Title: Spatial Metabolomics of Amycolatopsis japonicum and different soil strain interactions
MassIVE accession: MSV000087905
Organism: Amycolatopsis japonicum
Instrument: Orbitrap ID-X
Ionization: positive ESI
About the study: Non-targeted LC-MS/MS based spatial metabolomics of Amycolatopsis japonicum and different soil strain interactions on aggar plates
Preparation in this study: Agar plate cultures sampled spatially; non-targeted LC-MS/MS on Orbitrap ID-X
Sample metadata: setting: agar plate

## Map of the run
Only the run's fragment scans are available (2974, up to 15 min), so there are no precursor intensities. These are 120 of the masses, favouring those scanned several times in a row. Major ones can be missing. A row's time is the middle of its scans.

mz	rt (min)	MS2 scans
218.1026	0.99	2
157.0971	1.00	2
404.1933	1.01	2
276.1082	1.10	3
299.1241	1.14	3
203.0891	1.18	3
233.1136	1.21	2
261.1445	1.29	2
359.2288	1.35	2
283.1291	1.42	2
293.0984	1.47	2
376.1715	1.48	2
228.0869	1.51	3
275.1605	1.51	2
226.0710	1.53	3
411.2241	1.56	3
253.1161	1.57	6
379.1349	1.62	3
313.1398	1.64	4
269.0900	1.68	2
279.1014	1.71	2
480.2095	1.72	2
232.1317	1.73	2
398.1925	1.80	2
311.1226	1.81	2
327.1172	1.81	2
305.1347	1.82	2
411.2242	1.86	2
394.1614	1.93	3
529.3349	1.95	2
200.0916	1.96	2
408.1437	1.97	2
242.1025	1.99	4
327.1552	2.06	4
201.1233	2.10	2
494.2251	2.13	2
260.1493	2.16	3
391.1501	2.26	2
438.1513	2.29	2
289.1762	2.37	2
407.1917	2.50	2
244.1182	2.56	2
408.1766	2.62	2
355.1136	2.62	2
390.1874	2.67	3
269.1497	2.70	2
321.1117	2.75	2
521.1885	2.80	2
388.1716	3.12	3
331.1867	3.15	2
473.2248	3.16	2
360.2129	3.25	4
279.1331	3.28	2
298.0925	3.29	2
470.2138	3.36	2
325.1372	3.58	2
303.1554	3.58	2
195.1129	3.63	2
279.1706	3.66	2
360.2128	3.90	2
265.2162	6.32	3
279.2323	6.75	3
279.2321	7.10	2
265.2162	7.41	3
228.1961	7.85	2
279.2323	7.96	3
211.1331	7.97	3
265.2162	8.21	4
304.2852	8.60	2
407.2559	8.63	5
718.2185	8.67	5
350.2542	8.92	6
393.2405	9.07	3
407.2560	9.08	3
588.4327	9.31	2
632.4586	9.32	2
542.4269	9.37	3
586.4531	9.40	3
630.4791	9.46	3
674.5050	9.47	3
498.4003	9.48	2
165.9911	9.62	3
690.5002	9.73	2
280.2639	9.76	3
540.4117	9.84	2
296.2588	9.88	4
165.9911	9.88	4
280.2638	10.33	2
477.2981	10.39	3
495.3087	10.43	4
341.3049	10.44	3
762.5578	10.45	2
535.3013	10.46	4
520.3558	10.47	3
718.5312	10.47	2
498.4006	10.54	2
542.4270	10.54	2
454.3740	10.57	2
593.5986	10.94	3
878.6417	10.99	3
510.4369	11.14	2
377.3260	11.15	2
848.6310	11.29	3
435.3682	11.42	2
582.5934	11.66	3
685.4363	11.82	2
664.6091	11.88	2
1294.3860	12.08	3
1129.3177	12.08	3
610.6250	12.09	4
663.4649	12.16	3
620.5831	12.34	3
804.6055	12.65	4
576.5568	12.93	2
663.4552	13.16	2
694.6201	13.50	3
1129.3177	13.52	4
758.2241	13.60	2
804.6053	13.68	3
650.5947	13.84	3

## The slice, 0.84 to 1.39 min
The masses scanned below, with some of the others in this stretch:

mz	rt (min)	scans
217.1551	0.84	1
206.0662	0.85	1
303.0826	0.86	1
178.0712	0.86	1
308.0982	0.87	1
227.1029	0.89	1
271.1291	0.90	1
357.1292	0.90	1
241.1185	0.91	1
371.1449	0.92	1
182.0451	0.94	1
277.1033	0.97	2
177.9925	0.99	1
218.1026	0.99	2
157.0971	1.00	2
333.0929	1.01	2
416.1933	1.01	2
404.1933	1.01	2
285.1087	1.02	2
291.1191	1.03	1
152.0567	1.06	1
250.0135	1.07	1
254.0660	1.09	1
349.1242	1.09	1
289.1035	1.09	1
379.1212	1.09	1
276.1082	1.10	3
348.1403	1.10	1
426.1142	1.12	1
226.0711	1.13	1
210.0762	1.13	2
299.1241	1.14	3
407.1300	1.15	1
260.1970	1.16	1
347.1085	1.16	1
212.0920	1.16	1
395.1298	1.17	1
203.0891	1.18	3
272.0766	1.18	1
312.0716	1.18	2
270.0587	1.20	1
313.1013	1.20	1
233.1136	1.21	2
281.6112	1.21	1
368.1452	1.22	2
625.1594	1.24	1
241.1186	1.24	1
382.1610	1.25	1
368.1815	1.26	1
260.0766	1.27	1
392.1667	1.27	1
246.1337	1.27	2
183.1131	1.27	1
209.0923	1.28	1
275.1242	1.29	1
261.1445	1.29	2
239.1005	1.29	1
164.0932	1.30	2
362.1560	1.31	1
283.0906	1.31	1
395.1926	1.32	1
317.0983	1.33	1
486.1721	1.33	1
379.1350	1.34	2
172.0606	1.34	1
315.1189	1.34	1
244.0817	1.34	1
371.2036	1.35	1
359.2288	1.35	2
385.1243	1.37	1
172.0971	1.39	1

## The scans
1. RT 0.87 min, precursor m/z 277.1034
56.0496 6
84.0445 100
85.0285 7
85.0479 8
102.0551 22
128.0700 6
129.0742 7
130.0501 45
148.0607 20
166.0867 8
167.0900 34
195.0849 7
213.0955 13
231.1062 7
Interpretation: Likely .gamma.-Glutamyl-L-glutamic Acid, NC(CCC(=O)NC(CCC(=O)O)C(=O)O)C(=O)O (C10H16N2O7, [M+H]+). Likely class: Carboxylic acids and derivatives.
Chance of each structure for C10H16N2O7 [M+H]+: .gamma.-Glutamyl-L-glutamic Acid, NC(CCC(=O)NC(CCC(=O)O)C(=O)O)C(=O)O, p=0.76; Glu-glu, NC(CCC(=O)O)C(=O)NC(CCC(=O)O)C(=O)O, p=0.05; none of these, p=0.19
Peak formulas, by exact mass: 56.0496 C3H6N+; 84.0445 C4H6NO+; 85.0285 C4H5O2+; 102.0551 C4H8NO2+ from *CCC(N)C(=O)O; 128.0700 C6H10NO2+; 130.0501 C5H8NO3+ from *C(=O)CCC(N)C(=O)O; 148.0607 C5H10NO4+ from *NC(CCC(=O)O)C(=O)O; 166.0867 C9H12NO2+

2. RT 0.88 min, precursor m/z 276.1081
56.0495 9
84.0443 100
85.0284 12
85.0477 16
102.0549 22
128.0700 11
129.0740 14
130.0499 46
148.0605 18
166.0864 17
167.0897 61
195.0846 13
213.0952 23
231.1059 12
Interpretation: Likely formula C11H17NO7 ([M+H]+, ion C11H18NO7+). Likely class: Carboxylic acids and derivatives.
Chance of each structure for C11H17NO7 [M+H]+: 2-[[(4R)-4-carboxypentanoyl]amino]pentanedioic acid, CC(CCC(=O)NC(CCC(=O)O)C(=O)O)C(=O)O, p=0.06; 2-(5-carboxypentanoylamino)pentanedioic acid, O=C(O)CCCCC(=O)NC(CCC(=O)O)C(=O)O (in silico), p=0.05; none of these, p=0.89
Peak formulas, by exact mass: 56.0495 C3H6N+; 84.0443 C4H6NO+; 85.0284 C4H5O2+; 102.0549 C4H8NO2+; 128.0700 C6H10NO2+; 130.0499 C5H8NO3+; 148.0605 C5H10NO4+; 166.0864 C9H12NO2+

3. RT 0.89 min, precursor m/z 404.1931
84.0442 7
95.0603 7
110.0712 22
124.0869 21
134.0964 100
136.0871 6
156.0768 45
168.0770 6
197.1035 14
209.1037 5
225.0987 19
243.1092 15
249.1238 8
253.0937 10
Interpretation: Tentatively CNC(Cc1ccccc1)C(=O)NC(CNC(Cc1c[nH]cn1)C(=O)O)C(=O)O or a related isomer (C19H25N5O5, [M+H]+). Likely class: Carboxylic acids and derivatives.
Peak formulas, by exact mass: 84.0442 C4H6NO+; 95.0603 C5H7N2+; 110.0712 C5H8N3+; 124.0869 C6H10N3+; 134.0964 C9H12N+; 136.0871 C7H10N3+; 156.0768 C6H10N3O2+; 168.0770 C7H10N3O2+; 197.1035 C8H13N4O2+; 209.1037 C9H13N4O2+; 225.0987 C9H13N4O3+; 243.1092 C9H15N4O4+; 249.1238 C13H17N2O3+; 253.0937 C10H13N4O4+

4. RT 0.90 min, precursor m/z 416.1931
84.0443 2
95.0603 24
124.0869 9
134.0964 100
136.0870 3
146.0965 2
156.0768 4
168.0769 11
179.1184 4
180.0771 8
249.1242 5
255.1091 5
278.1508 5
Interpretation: Likely formula C20H25N5O5 ([M+H]+, ion C20H26N5O5+). Likely class: Carboxylic acids and derivatives.
Peak formulas, by exact mass: 95.0603 C5H7N2+; 124.0869 C6H10N3+; 134.0964 C9H12N+; 156.0768 C6H10N3O2+; 168.0769 C7H10N3O2+; 179.1184 C10H15N2O+; 180.0771 C8H10N3O2+; 255.1091 C10H15N4O4+

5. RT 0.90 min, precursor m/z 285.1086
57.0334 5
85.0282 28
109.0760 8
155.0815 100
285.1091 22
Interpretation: The ion is C12H17N2O6+. Likely class: Carboxylic acids and derivatives.
Peak formulas, by exact mass: 57.0334 C3H5O+; 85.0282 C4H5O2+; 109.0760 C6H9N2+; 155.0815 C7H11N2O2+; 285.1091 precursor

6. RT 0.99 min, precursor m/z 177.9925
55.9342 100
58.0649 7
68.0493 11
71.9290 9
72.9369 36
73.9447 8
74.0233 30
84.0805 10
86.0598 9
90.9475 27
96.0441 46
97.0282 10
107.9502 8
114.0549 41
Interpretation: Reads as iron adduct ion (FeC4H10O4+).

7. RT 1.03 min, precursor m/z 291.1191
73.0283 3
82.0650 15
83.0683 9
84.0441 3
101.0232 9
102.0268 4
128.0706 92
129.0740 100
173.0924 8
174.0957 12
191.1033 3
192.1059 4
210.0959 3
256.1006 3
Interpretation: The ion is C11H19N2O7+.

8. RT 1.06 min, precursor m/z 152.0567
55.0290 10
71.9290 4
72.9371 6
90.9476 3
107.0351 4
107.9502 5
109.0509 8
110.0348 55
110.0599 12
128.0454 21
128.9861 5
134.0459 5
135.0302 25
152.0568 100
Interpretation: The ion is C5H6N5O+.
Peak formulas, by exact mass: 55.0290 C2H3N2+ (C3H3N3O lost); 107.0351 C4H3N4+ (CH3NO lost); 109.0509 C4H5N4+ (HNCO lost); 110.0348 C4H4N3O+ (CH2N2 lost); 134.0459 C5H4N5+ (H2O lost); 135.0302 C5H3N4O+ (NH3 lost); 152.0568 precursor

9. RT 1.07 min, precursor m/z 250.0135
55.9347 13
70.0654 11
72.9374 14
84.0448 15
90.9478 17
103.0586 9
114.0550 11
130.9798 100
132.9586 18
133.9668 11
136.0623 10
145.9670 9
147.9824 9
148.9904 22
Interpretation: Reads as inorganic or metal-containing ion.

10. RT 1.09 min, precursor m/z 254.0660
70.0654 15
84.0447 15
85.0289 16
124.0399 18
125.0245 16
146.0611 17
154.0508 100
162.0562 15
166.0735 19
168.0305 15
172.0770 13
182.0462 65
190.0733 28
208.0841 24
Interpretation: By mass alone: 85.0289 C4H5O2+, 84.0447 C4H6NO+, 70.0654 C4H8N+. Formula: undetermined. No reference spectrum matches.

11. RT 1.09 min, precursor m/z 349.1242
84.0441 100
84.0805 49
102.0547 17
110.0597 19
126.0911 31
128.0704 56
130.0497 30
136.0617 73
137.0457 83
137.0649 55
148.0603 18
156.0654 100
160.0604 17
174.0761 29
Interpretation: Likely formula C13H20N2O9 ([M+H]+, ion C13H21N2O9+). Likely class: Carboxylic acids and derivatives.
Peak formulas, by exact mass: 84.0441 C4H6NO+; 84.0805 C5H10N+; 102.0547 C4H8NO2+; 110.0597 C6H8NO+; 126.0911 C7H12NO+; 128.0704 C6H10NO2+; 130.0497 C5H8NO3+; 148.0603 C5H10NO4+; 156.0654 C7H10NO3+; 160.0604 C6H10NO4+; 174.0761 C7H12NO4+

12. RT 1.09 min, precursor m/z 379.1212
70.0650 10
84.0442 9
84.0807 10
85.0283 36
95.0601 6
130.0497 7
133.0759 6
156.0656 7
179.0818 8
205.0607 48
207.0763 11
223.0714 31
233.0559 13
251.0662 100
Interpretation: By mass alone: 156.0656 C7H10NO3+, 133.0759 C8H9N2+, 130.0497 C5H8NO3+, 95.0601 C5H7N2+, 85.0283 C4H5O2+, 84.0807 C5H10N+, 84.0442 C4H6NO+, 70.0650 C4H8N+. Formula: undetermined. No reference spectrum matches.

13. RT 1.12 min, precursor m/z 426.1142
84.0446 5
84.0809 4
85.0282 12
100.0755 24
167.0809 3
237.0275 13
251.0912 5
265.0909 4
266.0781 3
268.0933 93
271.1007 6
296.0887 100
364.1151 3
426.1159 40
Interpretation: By mass alone: 100.0755 C5H10NO+, 85.0282 C4H5O2+, 84.0446 C4H6NO+. Formula: undetermined. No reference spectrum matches.

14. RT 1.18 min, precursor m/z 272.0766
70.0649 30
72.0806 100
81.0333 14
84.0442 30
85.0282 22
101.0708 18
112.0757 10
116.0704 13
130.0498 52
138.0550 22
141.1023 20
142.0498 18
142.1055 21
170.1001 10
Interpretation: Best ion formula, uncertain: C11H14NO7+.
Peak formulas, by exact mass: 70.0649 C4H8N+; 72.0806 C4H10N+; 81.0333 C5H5O+; 84.0442 C4H6NO+; 85.0282 C4H5O2+; 112.0757 C6H10NO+; 116.0704 C5H10NO2+; 130.0498 C5H8NO3+; 138.0550 C7H8NO2+; 142.0498 C6H8NO3+

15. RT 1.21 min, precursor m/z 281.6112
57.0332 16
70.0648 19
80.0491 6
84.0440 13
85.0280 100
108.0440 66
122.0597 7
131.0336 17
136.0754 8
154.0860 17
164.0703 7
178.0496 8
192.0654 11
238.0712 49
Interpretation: By mass alone: 80.0491 C5H6N+, 70.0648 C4H8N+, 57.0332 C3H5O+. Formula: undetermined. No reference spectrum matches.

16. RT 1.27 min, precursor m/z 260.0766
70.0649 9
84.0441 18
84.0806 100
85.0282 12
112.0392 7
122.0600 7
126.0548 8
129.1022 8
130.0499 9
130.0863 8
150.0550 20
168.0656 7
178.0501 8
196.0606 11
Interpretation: Best ion formula, uncertain: C10H14NO7+. Likely class: Carboxylic acids and derivatives.
Peak formulas, by exact mass: 70.0649 C4H8N+; 84.0441 C4H6NO+; 84.0806 C5H10N+; 85.0282 C4H5O2+; 112.0392 C5H6NO2+; 122.0600 C7H8NO+; 126.0548 C6H8NO2+; 130.0499 C5H8NO3+; 130.0863 C6H12NO2+; 150.0550 C8H8NO2+; 168.0656 C8H10NO3+ (C2H4O4 lost); 178.0501 C9H8NO3+; 196.0606 C9H10NO4+ (CH2O2 + H2O lost)

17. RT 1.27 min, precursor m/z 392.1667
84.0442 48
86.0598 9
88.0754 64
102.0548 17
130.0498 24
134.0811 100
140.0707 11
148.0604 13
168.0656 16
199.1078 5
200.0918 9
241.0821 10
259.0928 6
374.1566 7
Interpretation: Likely formula C15H25N3O9 ([M+H]+, ion C15H26N3O9+). Likely class: Carboxylic acids and derivatives.
Peak formulas, by exact mass: 84.0442 C4H6NO+; 86.0598 C4H8NO+; 88.0754 C4H10NO+; 102.0548 C4H8NO2+; 130.0498 C5H8NO3+; 134.0811 C5H12NO3+; 140.0707 C7H10NO2+; 148.0604 C5H10NO4+; 168.0656 C8H10NO3+; 199.1078 C9H15N2O3+; 200.0918 C9H14NO4+; 241.0821 C10H13N2O5+; 259.0928 C10H15N2O6+; 374.1566 C15H24N3O8+ (H2O lost)

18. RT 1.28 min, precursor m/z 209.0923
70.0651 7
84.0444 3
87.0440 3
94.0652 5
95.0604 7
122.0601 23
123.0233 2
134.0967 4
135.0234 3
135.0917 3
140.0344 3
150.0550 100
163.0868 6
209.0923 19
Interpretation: The ion is C10H13N2O3+.
Peak formulas, by exact mass: 70.0651 C4H8N+; 94.0652 C6H8N+; 95.0604 C5H7N2+; 122.0601 C7H8NO+ (C3H5NO2 lost); 134.0967 C9H12N+ (CHNO3 lost); 150.0550 C8H8NO2+ (C2H5NO lost); 163.0868 C9H11N2O+ (CH2O2 lost); 209.0923 precursor

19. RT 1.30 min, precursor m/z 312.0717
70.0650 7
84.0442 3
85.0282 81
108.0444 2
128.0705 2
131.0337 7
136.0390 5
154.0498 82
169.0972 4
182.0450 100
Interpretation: Best ion formula, uncertain: C13H14NO8+.
Peak formulas, by exact mass: 70.0650 C4H8N+; 85.0282 C4H5O2+; 131.0337 C5H7O4+; 136.0390 C7H6NO2+; 154.0498 C7H8NO3+; 182.0450 C8H8NO4+

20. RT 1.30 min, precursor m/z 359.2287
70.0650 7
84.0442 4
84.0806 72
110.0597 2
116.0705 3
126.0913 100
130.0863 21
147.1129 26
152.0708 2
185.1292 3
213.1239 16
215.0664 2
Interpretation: Likely formula C16H30N4O5 ([M+H]+, ion C16H31N4O5+).
Chance of each structure for C16H30N4O5 [M+H]+: CC(=O)NCCCCC(NC(C)=O)C(=O)NCCCCC(N)C(=O)O (in silico), p=0.15; CC(=O)NCCCCC(NC(C)=O)C(=O)NC(CCCCN)C(=O)O (in silico), p=0.07; none of these, p=0.78
Peak formulas, by exact mass: 70.0650 C4H8N+; 84.0806 C5H10N+; 126.0913 C7H12NO+; 130.0863 C6H12NO2+; 147.1129 C6H15N2O2+; 213.1239 C10H17N2O3+

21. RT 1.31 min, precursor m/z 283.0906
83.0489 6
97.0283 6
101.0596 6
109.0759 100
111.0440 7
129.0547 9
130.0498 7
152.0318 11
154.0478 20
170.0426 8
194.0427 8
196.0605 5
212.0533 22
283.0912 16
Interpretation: Likely formula C10H16N2O6 ([M+Na]+, ion C10H16N2NaO6+). Likely class: Carboxylic acids and derivatives. This ion alone may not settle the call.
Peak formulas, by exact mass: 83.0489 C5H7O+; 97.0283 C5H5O2+; 101.0596 C5H9O2+; 109.0759 C6H9N2+; 111.0440 C6H7O2+; 129.0547 C6H9O3+; 130.0498 C5H8NO3+; 152.0318 C5H7NNaO3+; 154.0478 C5H9NNaO3+; 170.0426 C5H9NNaO4+; 194.0427 C7H9NNaO4+ (C3H7NO2 lost); 196.0605 C9H10NO4+; 212.0533 C7H11NNaO5+ (C3H5NO lost); 283.0912 precursor

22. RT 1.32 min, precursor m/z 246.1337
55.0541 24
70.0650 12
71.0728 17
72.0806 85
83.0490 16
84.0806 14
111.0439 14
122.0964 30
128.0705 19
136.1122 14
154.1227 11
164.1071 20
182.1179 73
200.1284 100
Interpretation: Likely formula C11H19NO5 ([M+H]+, ion C11H20NO5+). Likely class: Carboxylic acids and derivatives.
Peak formulas, by exact mass: 55.0541 C4H7+; 70.0650 C4H8N+; 72.0806 C4H10N+; 83.0490 C5H7O+; 84.0806 C5H10N+; 111.0439 C6H7O2+; 122.0964 C8H12N+; 128.0705 C6H10NO2+; 136.1122 C9H14N+; 154.1227 C9H16NO+ (C2H4O4 lost); 164.1071 C10H14NO+; 182.1179 C10H16NO2+ (CH2O2 + H2O lost); 200.1284 C10H18NO3+ (CH2O2 lost)

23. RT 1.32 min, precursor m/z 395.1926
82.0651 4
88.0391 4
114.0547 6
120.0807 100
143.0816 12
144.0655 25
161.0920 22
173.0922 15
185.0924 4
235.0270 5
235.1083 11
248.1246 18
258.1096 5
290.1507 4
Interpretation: Likely formula C18H26N4O6 ([M+H]+, ion C18H27N4O6+). Likely class: Carboxylic acids and derivatives.
Peak formulas, by exact mass: 82.0651 C5H8N+; 114.0547 C5H8NO2+; 120.0807 C8H10N+; 143.0816 C6H11N2O2+; 144.0655 C6H10NO3+; 161.0920 C6H13N2O3+; 173.0922 C7H13N2O3+; 185.0924 C8H13N2O3+; 235.1083 C12H15N2O3+; 248.1246 C9H18N3O5+

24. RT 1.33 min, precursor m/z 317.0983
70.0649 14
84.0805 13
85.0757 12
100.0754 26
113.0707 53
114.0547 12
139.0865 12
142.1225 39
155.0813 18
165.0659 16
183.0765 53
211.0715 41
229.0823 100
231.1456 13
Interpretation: The ion is C12H17N2O8+.
Peak formulas, by exact mass: 70.0649 C4H8N+; 84.0805 C5H10N+; 85.0757 C4H9N2+; 100.0754 C5H10NO+; 113.0707 C5H9N2O+; 114.0547 C5H8NO2+; 139.0865 C7H11N2O+; 155.0813 C7H11N2O2+; 165.0659 C8H9N2O2+; 183.0765 C8H11N2O3+; 211.0715 C9H11N2O4+; 229.0823 C9H13N2O5+ (C3H4O3 lost)

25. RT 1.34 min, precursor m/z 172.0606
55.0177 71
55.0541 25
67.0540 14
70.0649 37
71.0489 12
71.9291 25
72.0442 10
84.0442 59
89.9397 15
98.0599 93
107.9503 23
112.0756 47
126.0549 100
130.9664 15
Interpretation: The ion is C7H10NO4+.
Peak formulas, by exact mass: 55.0177 C3H3O+; 55.0541 C4H7+; 67.0540 C5H7+; 70.0649 C4H8N+; 71.0489 C4H7O+; 72.0442 C3H6NO+; 84.0442 C4H6NO+ (C3H4O3 lost); 98.0599 C5H8NO+ (C2H2O3 lost); 126.0549 C6H8NO2+ (CH2O2 lost)

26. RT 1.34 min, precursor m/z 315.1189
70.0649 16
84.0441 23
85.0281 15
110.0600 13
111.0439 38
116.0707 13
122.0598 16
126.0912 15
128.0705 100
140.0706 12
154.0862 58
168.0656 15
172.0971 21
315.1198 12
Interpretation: Likely formula C13H18N2O7 ([M+H]+, ion C13H19N2O7+).
Chance of each structure for C13H18N2O7 [M+H]+: O=C(O)C(=O)CCNC(CCCN1C=CC1C(=O)O)C(=O)O (in silico), p=0.11; C#CCCC(=O)NC(CCC(=O)NC(CO)C(=O)O)C(=O)O (in silico), p=0.03; none of these, p=0.86
Peak formulas, by exact mass: 70.0649 C4H8N+; 84.0441 C4H6NO+; 85.0281 C4H5O2+; 110.0600 C6H8NO+; 111.0439 C6H7O2+; 116.0707 C5H10NO2+; 122.0598 C7H8NO+; 126.0912 C7H12NO+; 128.0705 C6H10NO2+; 140.0706 C7H10NO2+; 154.0862 C8H12NO2+; 168.0656 C8H10NO3+; 172.0971 C8H14NO3+; 315.1198 precursor

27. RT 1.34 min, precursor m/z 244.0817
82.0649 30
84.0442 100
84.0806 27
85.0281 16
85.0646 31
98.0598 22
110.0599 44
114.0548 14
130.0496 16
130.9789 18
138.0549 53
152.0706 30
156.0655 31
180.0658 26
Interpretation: The ion is C10H14NO6+. Likely class: Carboxylic acids and derivatives.
Chance of each structure for C10H13NO6 [M+H]+: 2-(2,6-dioxopiperidin-1-yl)pentanedioic acid, O=C(O)CCC(C(=O)O)N1C(=O)CCCC1=O, p=0.11; none of these, p=0.89
Peak formulas, by exact mass: 82.0649 C5H8N+; 84.0442 C4H6NO+; 84.0806 C5H10N+; 85.0281 C4H5O2+; 85.0646 C5H9O+; 98.0598 C5H8NO+; 110.0599 C6H8NO+; 114.0548 C5H8NO2+; 130.0496 C5H8NO3+; 138.0549 C7H8NO2+; 152.0706 C8H10NO2+ (C2H4O4 lost); 156.0655 C7H10NO3+ (C3H4O3 lost); 180.0658 C9H10NO3+ (CH2O2 + H2O lost)

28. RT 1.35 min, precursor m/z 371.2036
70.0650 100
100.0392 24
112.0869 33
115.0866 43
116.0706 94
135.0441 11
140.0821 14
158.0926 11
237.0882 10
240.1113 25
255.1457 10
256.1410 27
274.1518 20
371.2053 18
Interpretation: Likely formula C15H26N6O5 ([M+H]+, ion C15H27N6O5+).
Peak formulas, by exact mass: 70.0650 C4H8N+; 100.0392 C4H6NO2+; 112.0869 C5H10N3+; 115.0866 C5H11N2O+; 116.0706 C5H10NO2+; 135.0441 C8H7O2+; 140.0821 C6H10N3O+; 158.0926 C6H12N3O2+; 240.1113 C12H12N6+•; 255.1457 C11H19N4O3+; 256.1410 C10H18N5O3+; 371.2053 precursor

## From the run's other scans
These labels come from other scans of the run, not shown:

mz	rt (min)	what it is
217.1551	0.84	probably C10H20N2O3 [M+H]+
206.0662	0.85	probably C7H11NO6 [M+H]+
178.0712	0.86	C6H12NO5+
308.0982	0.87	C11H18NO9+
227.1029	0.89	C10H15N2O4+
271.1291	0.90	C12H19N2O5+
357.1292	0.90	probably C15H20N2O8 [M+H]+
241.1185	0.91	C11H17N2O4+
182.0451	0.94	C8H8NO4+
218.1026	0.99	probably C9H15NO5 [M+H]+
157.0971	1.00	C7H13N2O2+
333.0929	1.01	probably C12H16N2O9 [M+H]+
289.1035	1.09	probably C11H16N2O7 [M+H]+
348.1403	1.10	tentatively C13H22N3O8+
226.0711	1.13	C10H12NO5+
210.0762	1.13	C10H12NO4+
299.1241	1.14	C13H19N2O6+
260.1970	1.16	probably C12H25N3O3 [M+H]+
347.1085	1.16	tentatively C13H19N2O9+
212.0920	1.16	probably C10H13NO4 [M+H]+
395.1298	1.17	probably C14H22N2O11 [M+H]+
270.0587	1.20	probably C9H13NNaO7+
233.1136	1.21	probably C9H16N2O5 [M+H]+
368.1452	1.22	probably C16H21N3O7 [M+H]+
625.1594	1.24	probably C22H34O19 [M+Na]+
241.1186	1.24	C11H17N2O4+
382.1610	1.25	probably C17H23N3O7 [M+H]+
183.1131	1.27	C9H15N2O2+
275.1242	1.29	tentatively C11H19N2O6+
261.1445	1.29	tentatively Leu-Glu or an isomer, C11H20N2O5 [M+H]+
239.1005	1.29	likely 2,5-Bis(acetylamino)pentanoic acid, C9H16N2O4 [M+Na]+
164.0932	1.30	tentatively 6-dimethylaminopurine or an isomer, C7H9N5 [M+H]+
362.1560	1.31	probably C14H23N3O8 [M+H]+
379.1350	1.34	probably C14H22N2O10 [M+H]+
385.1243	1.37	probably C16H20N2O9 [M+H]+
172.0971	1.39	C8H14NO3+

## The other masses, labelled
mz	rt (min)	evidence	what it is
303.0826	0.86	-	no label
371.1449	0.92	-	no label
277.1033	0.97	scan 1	likely .gamma.-Glutamyl-L-glutamic Acid, C10H16N2O7 [M+H]+
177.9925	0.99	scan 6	probably an iron adduct ion
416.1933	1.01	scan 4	probably C20H25N5O5 [M+H]+
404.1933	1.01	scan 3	tentatively CNC(Cc1ccccc1)C(=O)NC(CNC(Cc1c[nH]cn1)C(=O)O)C(=O)O or an isomer, C19H25N5O5 [M+H]+
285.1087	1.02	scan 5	C12H17N2O6+
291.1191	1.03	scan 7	probably C11H19N2O7+
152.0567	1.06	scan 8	C5H6N5O+
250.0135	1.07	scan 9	probably an inorganic or metal-containing ion
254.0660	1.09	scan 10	no label
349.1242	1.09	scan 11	probably C13H20N2O9 [M+H]+
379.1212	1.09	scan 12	no label
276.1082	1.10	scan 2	probably C11H17NO7 [M+H]+
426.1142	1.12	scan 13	no label
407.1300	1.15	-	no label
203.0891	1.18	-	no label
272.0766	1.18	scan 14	tentatively C11H14NO7+
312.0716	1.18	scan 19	tentatively C13H14NO8+
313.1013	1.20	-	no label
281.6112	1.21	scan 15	no label
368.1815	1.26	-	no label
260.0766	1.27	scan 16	tentatively C10H14NO7+
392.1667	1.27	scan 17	probably C15H25N3O9 [M+H]+
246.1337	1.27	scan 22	probably C11H19NO5 [M+H]+
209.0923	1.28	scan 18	C10H13N2O3+
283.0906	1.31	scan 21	probably C10H16N2O6 [M+Na]+
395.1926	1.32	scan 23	probably C18H26N4O6 [M+H]+
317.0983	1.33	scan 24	C12H17N2O8+
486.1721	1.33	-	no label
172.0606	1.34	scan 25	C7H10NO4+
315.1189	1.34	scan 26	probably C13H18N2O7 [M+H]+
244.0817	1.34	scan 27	C10H14NO6+
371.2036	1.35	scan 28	probably C15H26N6O5 [M+H]+
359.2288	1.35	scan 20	probably C16H30N4O5 [M+H]+